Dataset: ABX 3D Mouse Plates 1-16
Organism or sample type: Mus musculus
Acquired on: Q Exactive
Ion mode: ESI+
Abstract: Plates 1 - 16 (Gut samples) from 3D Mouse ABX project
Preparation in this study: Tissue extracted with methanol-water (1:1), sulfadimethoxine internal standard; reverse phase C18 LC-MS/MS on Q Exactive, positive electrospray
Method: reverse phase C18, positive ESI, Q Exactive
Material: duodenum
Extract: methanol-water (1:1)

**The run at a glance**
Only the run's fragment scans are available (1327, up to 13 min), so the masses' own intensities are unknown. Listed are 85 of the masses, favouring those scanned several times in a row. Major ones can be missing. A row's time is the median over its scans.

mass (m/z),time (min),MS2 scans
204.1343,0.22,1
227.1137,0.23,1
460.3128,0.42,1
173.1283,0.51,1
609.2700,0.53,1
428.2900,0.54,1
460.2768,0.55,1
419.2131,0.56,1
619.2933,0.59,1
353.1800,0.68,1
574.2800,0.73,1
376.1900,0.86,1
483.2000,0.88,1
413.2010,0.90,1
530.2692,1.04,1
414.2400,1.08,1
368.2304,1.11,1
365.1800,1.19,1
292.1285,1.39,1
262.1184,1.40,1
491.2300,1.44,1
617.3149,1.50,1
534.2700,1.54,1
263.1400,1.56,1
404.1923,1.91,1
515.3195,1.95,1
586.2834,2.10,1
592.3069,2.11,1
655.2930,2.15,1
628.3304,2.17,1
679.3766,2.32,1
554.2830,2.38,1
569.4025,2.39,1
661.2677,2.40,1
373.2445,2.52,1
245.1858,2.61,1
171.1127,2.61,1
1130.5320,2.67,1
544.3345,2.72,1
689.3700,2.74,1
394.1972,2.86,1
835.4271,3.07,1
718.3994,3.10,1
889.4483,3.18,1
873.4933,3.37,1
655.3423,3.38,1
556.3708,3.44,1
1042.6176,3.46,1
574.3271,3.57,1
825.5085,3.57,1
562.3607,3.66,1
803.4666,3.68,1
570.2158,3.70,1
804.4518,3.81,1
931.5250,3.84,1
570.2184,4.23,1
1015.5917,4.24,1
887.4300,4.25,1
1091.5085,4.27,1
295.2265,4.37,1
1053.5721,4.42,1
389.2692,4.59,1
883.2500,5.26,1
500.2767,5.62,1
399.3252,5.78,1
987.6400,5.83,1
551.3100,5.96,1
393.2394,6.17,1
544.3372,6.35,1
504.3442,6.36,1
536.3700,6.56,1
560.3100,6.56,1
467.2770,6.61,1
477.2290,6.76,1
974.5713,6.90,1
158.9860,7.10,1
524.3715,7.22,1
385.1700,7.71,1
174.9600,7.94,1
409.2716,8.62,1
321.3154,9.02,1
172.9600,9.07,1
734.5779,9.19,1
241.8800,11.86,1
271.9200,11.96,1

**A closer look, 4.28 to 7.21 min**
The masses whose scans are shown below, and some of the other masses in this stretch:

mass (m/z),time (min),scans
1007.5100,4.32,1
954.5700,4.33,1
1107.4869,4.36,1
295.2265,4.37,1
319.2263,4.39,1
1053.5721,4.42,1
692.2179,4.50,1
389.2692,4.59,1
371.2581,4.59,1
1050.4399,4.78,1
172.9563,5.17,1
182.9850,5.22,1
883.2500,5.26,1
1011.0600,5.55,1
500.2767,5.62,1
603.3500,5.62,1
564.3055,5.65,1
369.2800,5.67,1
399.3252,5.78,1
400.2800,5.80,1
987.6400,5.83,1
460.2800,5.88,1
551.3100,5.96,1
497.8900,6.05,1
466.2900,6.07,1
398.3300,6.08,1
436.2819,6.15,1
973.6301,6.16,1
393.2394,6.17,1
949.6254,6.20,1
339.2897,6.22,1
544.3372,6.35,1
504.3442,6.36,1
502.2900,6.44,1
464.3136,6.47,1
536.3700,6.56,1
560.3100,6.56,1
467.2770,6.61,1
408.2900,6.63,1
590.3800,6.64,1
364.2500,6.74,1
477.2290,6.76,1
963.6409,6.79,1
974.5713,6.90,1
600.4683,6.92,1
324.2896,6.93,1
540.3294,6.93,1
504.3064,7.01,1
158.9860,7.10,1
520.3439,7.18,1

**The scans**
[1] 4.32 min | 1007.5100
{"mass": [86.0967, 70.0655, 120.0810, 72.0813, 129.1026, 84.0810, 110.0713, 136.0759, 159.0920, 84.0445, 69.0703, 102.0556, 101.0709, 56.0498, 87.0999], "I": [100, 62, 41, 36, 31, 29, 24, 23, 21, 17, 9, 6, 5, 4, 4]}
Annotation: Small ions: 159.0920 C10H11N2+, 136.0759 C8H10NO+, 120.0810 C8H10N+, 110.0713 C5H8N3+, 102.0556 C4H8NO2+, 101.0709 C4H9N2O+, 86.0967 C5H12N+, 84.0810 C5H10N+, 84.0445 C4H6NO+, 72.0813 C4H10N+, 70.0655 C4H8N+, 69.0703 C5H9+. Often a marker: 159.0920 (tryptophan immonium), 136.0759 (tyrosine immonium), 120.0810 (phenylalanine immonium); isomers are possible.

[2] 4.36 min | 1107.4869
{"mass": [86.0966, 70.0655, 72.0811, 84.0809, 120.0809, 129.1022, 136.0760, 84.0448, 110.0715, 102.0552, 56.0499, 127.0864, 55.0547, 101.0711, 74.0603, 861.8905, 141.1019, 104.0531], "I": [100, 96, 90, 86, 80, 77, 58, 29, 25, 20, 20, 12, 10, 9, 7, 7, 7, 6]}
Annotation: Small ions: 136.0760 C8H10NO+, 120.0809 C8H10N+, 110.0715 C5H8N3+, 102.0552 C4H8NO2+, 101.0711 C4H9N2O+, 86.0966 C5H12N+, 84.0809 C5H10N+, 84.0448 C4H6NO+, 74.0603 C3H8NO+, 72.0811 C4H10N+, 70.0655 C4H8N+, 56.0499 C3H6N+, 55.0547 C4H7+. Often a marker: 136.0760 (tyrosine immonium), 120.0809 (phenylalanine immonium), 110.0715 (histidine immonium); isomers are possible.

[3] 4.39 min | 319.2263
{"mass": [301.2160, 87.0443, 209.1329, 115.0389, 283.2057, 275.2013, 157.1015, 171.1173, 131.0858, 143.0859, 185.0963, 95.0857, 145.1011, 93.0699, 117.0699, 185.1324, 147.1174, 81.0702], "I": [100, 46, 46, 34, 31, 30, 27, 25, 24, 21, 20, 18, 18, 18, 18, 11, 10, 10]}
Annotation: Level 2: PGB1 | C20H32O4 | [M+H-H2O]+ | CCCCCC(O)C=CC1=C(CCCCCCC(=O)O)C(=O)CC1 A positional isomer or stereoisomer could give the same spectrum. Belongs to Lipids and lipid-like molecules / Fatty Acyls.
Peaks: 81.0702 C6H9+ | 87.0443 C4H7O2+ | 93.0699 C7H9+ | 95.0857 C7H11+ | 115.0389 C5H7O3+ | 117.0699 C9H9+ | 131.0858 C10H11+ | 143.0859 C11H11+ | 145.1011 C11H13+ | 147.1174 C11H15+ | 157.1015 C12H13+ | 171.1173 C13H15+ | 185.1324 C14H17+ | 275.2013 C18H27O2+ | 283.2057 C20H27O+ | 301.2160 C20H29O2+

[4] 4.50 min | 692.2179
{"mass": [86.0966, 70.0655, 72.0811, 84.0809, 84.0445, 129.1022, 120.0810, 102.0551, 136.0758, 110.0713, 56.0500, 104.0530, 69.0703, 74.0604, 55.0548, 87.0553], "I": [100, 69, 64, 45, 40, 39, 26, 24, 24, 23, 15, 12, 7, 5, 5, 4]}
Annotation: Small ions: 136.0758 C8H10NO+, 120.0810 C8H10N+, 110.0713 C5H8N3+, 102.0551 C4H8NO2+, 86.0966 C5H12N+, 84.0809 C5H10N+, 84.0445 C4H6NO+, 74.0604 C3H8NO+, 72.0811 C4H10N+, 70.0655 C4H8N+, 69.0703 C5H9+, 56.0500 C3H6N+. Often a marker: 136.0758 (tyrosine immonium), 120.0810 (phenylalanine immonium), 110.0713 (histidine immonium); isomers are possible.

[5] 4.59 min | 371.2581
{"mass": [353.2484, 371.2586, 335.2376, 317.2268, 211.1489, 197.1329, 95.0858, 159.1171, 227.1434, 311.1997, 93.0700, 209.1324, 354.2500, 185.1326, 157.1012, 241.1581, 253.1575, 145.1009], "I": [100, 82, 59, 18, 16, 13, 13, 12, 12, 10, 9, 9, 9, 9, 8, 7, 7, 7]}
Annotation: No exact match. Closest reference: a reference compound, CC(CCC(=O)O)C1CCC2C3CC(=O)C4CC(O)CCC4(C)C3CCC12C ([M+H-H2O]+ 373.2737), shifted by -2.0157 (-H2). That gives C24H35O3+. The scaffold is a hypothesis.
Peaks: 93.0700 C7H9+ | 95.0858 C7H11+ | 145.1009 C11H13+ | 157.1012 C12H13+ | 159.1171 C12H15+ | 185.1326 C14H17+ | 197.1329 C15H17+ | 209.1324 C16H17+ | 211.1489 C16H19+ | 227.1434 C16H19O+ | 241.1581 C17H21O+ | 317.2268 C24H29+ | 335.2376 C24H31O+ | 353.2484 C24H33O2+ | 371.2586 C24H35O3+ precursor

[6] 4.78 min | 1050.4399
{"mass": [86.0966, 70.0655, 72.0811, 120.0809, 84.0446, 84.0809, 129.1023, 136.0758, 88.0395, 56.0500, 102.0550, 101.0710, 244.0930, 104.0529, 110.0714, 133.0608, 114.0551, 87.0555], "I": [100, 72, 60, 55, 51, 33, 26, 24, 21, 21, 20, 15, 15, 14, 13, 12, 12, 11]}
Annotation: Small ions: 136.0758 C8H10NO+, 120.0809 C8H10N+, 114.0551 C5H8NO2+, 110.0714 C5H8N3+, 102.0550 C4H8NO2+, 101.0710 C4H9N2O+, 88.0395 C3H6NO2+, 87.0555 C3H7N2O+, 86.0966 C5H12N+, 84.0809 C5H10N+, 84.0446 C4H6NO+, 72.0811 C4H10N+, 70.0655 C4H8N+, 56.0500 C3H6N+. Often a marker: 136.0758 (tyrosine immonium), 120.0809 (phenylalanine immonium), 86.0966 (leucine or isoleucine immonium); isomers are possible.

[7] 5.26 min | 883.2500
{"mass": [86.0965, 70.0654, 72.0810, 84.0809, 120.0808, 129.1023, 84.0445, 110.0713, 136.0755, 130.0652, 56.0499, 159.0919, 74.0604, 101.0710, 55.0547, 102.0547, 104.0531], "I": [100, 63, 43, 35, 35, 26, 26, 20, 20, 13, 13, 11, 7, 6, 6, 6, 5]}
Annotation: Small ions: 159.0919 C10H11N2+, 130.0652 C9H8N+, 120.0808 C8H10N+, 110.0713 C5H8N3+, 102.0547 C4H8NO2+, 101.0710 C4H9N2O+, 86.0965 C5H12N+, 84.0809 C5H10N+, 84.0445 C4H6NO+, 74.0604 C3H8NO+, 72.0810 C4H10N+, 70.0654 C4H8N+, 56.0499 C3H6N+, 55.0547 C4H7+. Often a marker: 120.0808 (phenylalanine immonium), 110.0713 (histidine immonium), 86.0965 (leucine or isoleucine immonium); isomers are possible.

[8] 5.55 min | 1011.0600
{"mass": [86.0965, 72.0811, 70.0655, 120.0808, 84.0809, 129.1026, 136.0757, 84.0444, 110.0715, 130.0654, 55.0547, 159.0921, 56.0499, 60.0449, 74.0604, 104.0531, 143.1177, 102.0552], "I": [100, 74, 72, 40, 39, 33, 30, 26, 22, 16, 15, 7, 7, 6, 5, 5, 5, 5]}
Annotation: Small ions: 159.0921 C10H11N2+, 136.0757 C8H10NO+, 130.0654 C9H8N+, 120.0808 C8H10N+, 110.0715 C5H8N3+, 86.0965 C5H12N+, 84.0809 C5H10N+, 84.0444 C4H6NO+, 74.0604 C3H8NO+, 72.0811 C4H10N+, 70.0655 C4H8N+, 60.0449 C2H6NO+, 56.0499 C3H6N+, 55.0547 C4H7+. Often a marker: 136.0757 (tyrosine immonium), 130.0654 (indole methylene), 120.0808 (phenylalanine immonium); isomers are possible.

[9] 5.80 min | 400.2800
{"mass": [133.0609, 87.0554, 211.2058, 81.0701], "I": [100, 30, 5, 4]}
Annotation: Likely formula C20H37N3O5 ([M+H]+, ion C20H38N3O5+). Likely class: Carboxylic acids and derivatives.
Peaks: 81.0701 C6H9+ | 87.0554 C3H7N2O+ | 133.0609 C4H9N2O3+ | 211.2058 C14H27O+
Chance of each structure for C20H37N3O5 [M+H]+: 0.44 CCCCCCCCCCCCCC(=O)NCC(=O)NC(CC(N)=O)C(=O)O | 0.06 CCCCCCCCCCCCCC(=O)NC(CC(N)=O)C(=O)NCC(=O)O (in silico) | 0.50 something else

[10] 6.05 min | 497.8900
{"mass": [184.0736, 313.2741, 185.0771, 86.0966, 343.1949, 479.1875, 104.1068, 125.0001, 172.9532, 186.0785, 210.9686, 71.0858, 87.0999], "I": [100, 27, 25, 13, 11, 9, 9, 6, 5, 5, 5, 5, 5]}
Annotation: Small ions: 104.1068 C5H14NO+, 86.0966 C5H12N+.

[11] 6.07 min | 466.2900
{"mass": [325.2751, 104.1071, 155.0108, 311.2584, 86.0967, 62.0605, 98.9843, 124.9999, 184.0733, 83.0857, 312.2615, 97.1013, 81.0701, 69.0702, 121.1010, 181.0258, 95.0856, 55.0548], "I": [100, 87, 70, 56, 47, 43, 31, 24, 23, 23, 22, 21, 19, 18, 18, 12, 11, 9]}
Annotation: Ion formula C22H45NO7P+; adduct and structure open. Likely class: Glycerophospholipids.
Peaks: 55.0548 C4H7+ | 62.0605 C2H8NO+ | 69.0702 C5H9+ | 81.0701 C6H9+ | 83.0857 C6H11+ | 86.0967 C5H12N+ | 95.0856 C7H11+ | 97.1013 C7H13+ | 98.9843 H4O4P+ | 104.1071 C5H14NO+ | 121.1010 C9H13+ | 124.9999 C2H6O4P+ | 155.0108 C3H8O5P+ | 181.0258 C5H10O5P+ | 184.0733 C5H15NO4P+ | 311.2584 C19H35O3+ | 325.2751 C20H37O3+

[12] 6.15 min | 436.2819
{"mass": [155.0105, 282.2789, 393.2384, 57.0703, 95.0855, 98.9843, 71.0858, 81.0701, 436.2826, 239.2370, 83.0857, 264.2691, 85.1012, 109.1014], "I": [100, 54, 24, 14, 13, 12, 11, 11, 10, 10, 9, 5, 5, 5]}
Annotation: Ion formula C21H43NO6P+; adduct and structure open. Likely class: Glycerophospholipids.
Peaks: 57.0703 C4H9+ | 71.0858 C5H11+ | 81.0701 C6H9+ | 83.0857 C6H11+ | 85.1012 C6H13+ | 95.0855 C7H11+ | 98.9843 H4O4P+ | 109.1014 C8H13+ | 155.0105 C3H8O5P+ | 239.2370 C16H31O+ | 264.2691 C18H34N+ | 282.2789 C18H36NO+ | 436.2826 C21H43NO6P+ precursor

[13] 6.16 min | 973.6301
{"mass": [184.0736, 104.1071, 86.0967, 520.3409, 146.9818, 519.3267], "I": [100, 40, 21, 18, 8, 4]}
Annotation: Small ions: 104.1071 C5H14NO+, 86.0967 C5H12N+. Often a marker: 104.1071 (choline); isomers are possible.

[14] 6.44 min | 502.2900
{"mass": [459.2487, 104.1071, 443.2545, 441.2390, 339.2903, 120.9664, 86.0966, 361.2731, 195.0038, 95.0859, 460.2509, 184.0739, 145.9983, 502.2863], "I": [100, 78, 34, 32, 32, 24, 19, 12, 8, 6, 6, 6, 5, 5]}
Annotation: Ion formula C23H46NNaO7P+; adduct and structure open. Likely class: Glycerophospholipids.
Peaks: 86.0966 C5H12N+ | 95.0859 C7H11+ | 104.1071 C5H14NO+ | 145.9983 C2H6NNaO3P+ | 195.0038 C3H9NaO6P+ | 339.2903 C21H39O3+ | 361.2731 C21H38NaO3+ | 441.2390 C21H39NaO6P+ | 459.2487 C21H41NaO7P+ | 502.2863 C23H46NNaO7P+ precursor

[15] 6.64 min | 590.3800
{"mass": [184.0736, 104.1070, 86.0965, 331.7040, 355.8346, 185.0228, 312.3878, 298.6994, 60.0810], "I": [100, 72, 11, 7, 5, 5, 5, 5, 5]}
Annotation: Likely formula C30H56NO8P ([M+H]+, ion C30H57NO8P+). Likely class: Glycerophospholipids.
Peaks: 60.0810 C3H10N+ | 86.0965 C5H12N+ | 104.1070 C5H14NO+ | 184.0736 C5H15NO4P+
Chance of each structure for C30H56NO8P [M+H]+: 0.14 CCCCCc1oc(CCCCCCCCCCC(=O)OCC(O)COP(=O)([O-])OCC[N+](C)(C)C)c(C)c1C (in silico) | 0.06 CCCCCc1oc(CCCCCCCCCCC(=O)OC(CO)COP(=O)([O-])OCC[N+](C)(C)C)c(C)c1C (in silico) | 0.80 something else

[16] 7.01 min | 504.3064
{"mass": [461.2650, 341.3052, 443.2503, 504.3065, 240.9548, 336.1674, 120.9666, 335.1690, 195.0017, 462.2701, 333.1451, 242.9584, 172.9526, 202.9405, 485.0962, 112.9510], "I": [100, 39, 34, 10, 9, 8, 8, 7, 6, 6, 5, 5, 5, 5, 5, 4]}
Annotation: Probably LPE 18:0, C23H48NO7P, as [M+Na]+. This scan alone may not settle the call.
Peaks: 333.1451 C13H27NaO6P+ | 341.3052 C21H41O3+ | 461.2650 C21H43NaO7P+ | 504.3065 C23H48NNaO7P+ precursor

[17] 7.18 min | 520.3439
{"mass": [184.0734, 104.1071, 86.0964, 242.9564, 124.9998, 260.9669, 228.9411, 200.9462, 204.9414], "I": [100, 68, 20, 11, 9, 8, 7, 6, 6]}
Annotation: Small ions: 104.1071 C5H14NO+, 86.0964 C5H12N+. Often a marker: 104.1071 (choline); isomers are possible.

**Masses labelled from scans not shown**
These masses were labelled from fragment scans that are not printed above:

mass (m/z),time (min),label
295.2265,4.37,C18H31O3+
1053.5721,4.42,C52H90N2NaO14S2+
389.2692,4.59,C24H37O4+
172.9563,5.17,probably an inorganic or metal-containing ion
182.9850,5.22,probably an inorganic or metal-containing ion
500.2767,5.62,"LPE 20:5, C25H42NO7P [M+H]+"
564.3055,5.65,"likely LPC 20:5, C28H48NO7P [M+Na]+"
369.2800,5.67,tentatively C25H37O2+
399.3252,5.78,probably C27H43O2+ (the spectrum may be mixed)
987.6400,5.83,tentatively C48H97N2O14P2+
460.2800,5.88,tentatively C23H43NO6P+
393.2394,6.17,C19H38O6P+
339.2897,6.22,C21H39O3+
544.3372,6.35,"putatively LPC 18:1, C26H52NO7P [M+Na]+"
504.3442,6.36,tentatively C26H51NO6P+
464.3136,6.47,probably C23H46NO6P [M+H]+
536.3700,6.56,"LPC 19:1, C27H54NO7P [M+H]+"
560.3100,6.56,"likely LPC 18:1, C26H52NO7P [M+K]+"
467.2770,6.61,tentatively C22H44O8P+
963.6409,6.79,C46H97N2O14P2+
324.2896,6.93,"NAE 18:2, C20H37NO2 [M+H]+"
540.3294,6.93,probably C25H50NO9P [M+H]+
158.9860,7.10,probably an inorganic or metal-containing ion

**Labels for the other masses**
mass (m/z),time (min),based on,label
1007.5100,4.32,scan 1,not assigned
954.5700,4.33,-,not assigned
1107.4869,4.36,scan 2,not assigned
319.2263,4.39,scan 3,"putatively PGB1, C20H32O4 [M+H-H2O]+"
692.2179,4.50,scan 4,not assigned
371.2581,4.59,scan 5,C24H35O3+
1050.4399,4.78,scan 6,not assigned
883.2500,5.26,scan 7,not assigned
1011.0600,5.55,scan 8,not assigned
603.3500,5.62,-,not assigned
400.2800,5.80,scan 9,probably C20H37N3O5 [M+H]+
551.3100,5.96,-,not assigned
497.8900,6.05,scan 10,not assigned
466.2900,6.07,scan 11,C22H45NO7P+
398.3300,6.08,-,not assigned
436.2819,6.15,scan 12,C21H43NO6P+
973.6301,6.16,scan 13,not assigned
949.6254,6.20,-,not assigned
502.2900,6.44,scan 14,C23H46NNaO7P+
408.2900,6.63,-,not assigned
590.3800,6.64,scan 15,probably C30H56NO8P [M+H]+
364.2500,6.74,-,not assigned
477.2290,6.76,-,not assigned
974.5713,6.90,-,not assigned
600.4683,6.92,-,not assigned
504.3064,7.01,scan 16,"likely LPE 18:0, C23H48NO7P [M+Na]+"
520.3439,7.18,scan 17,not assigned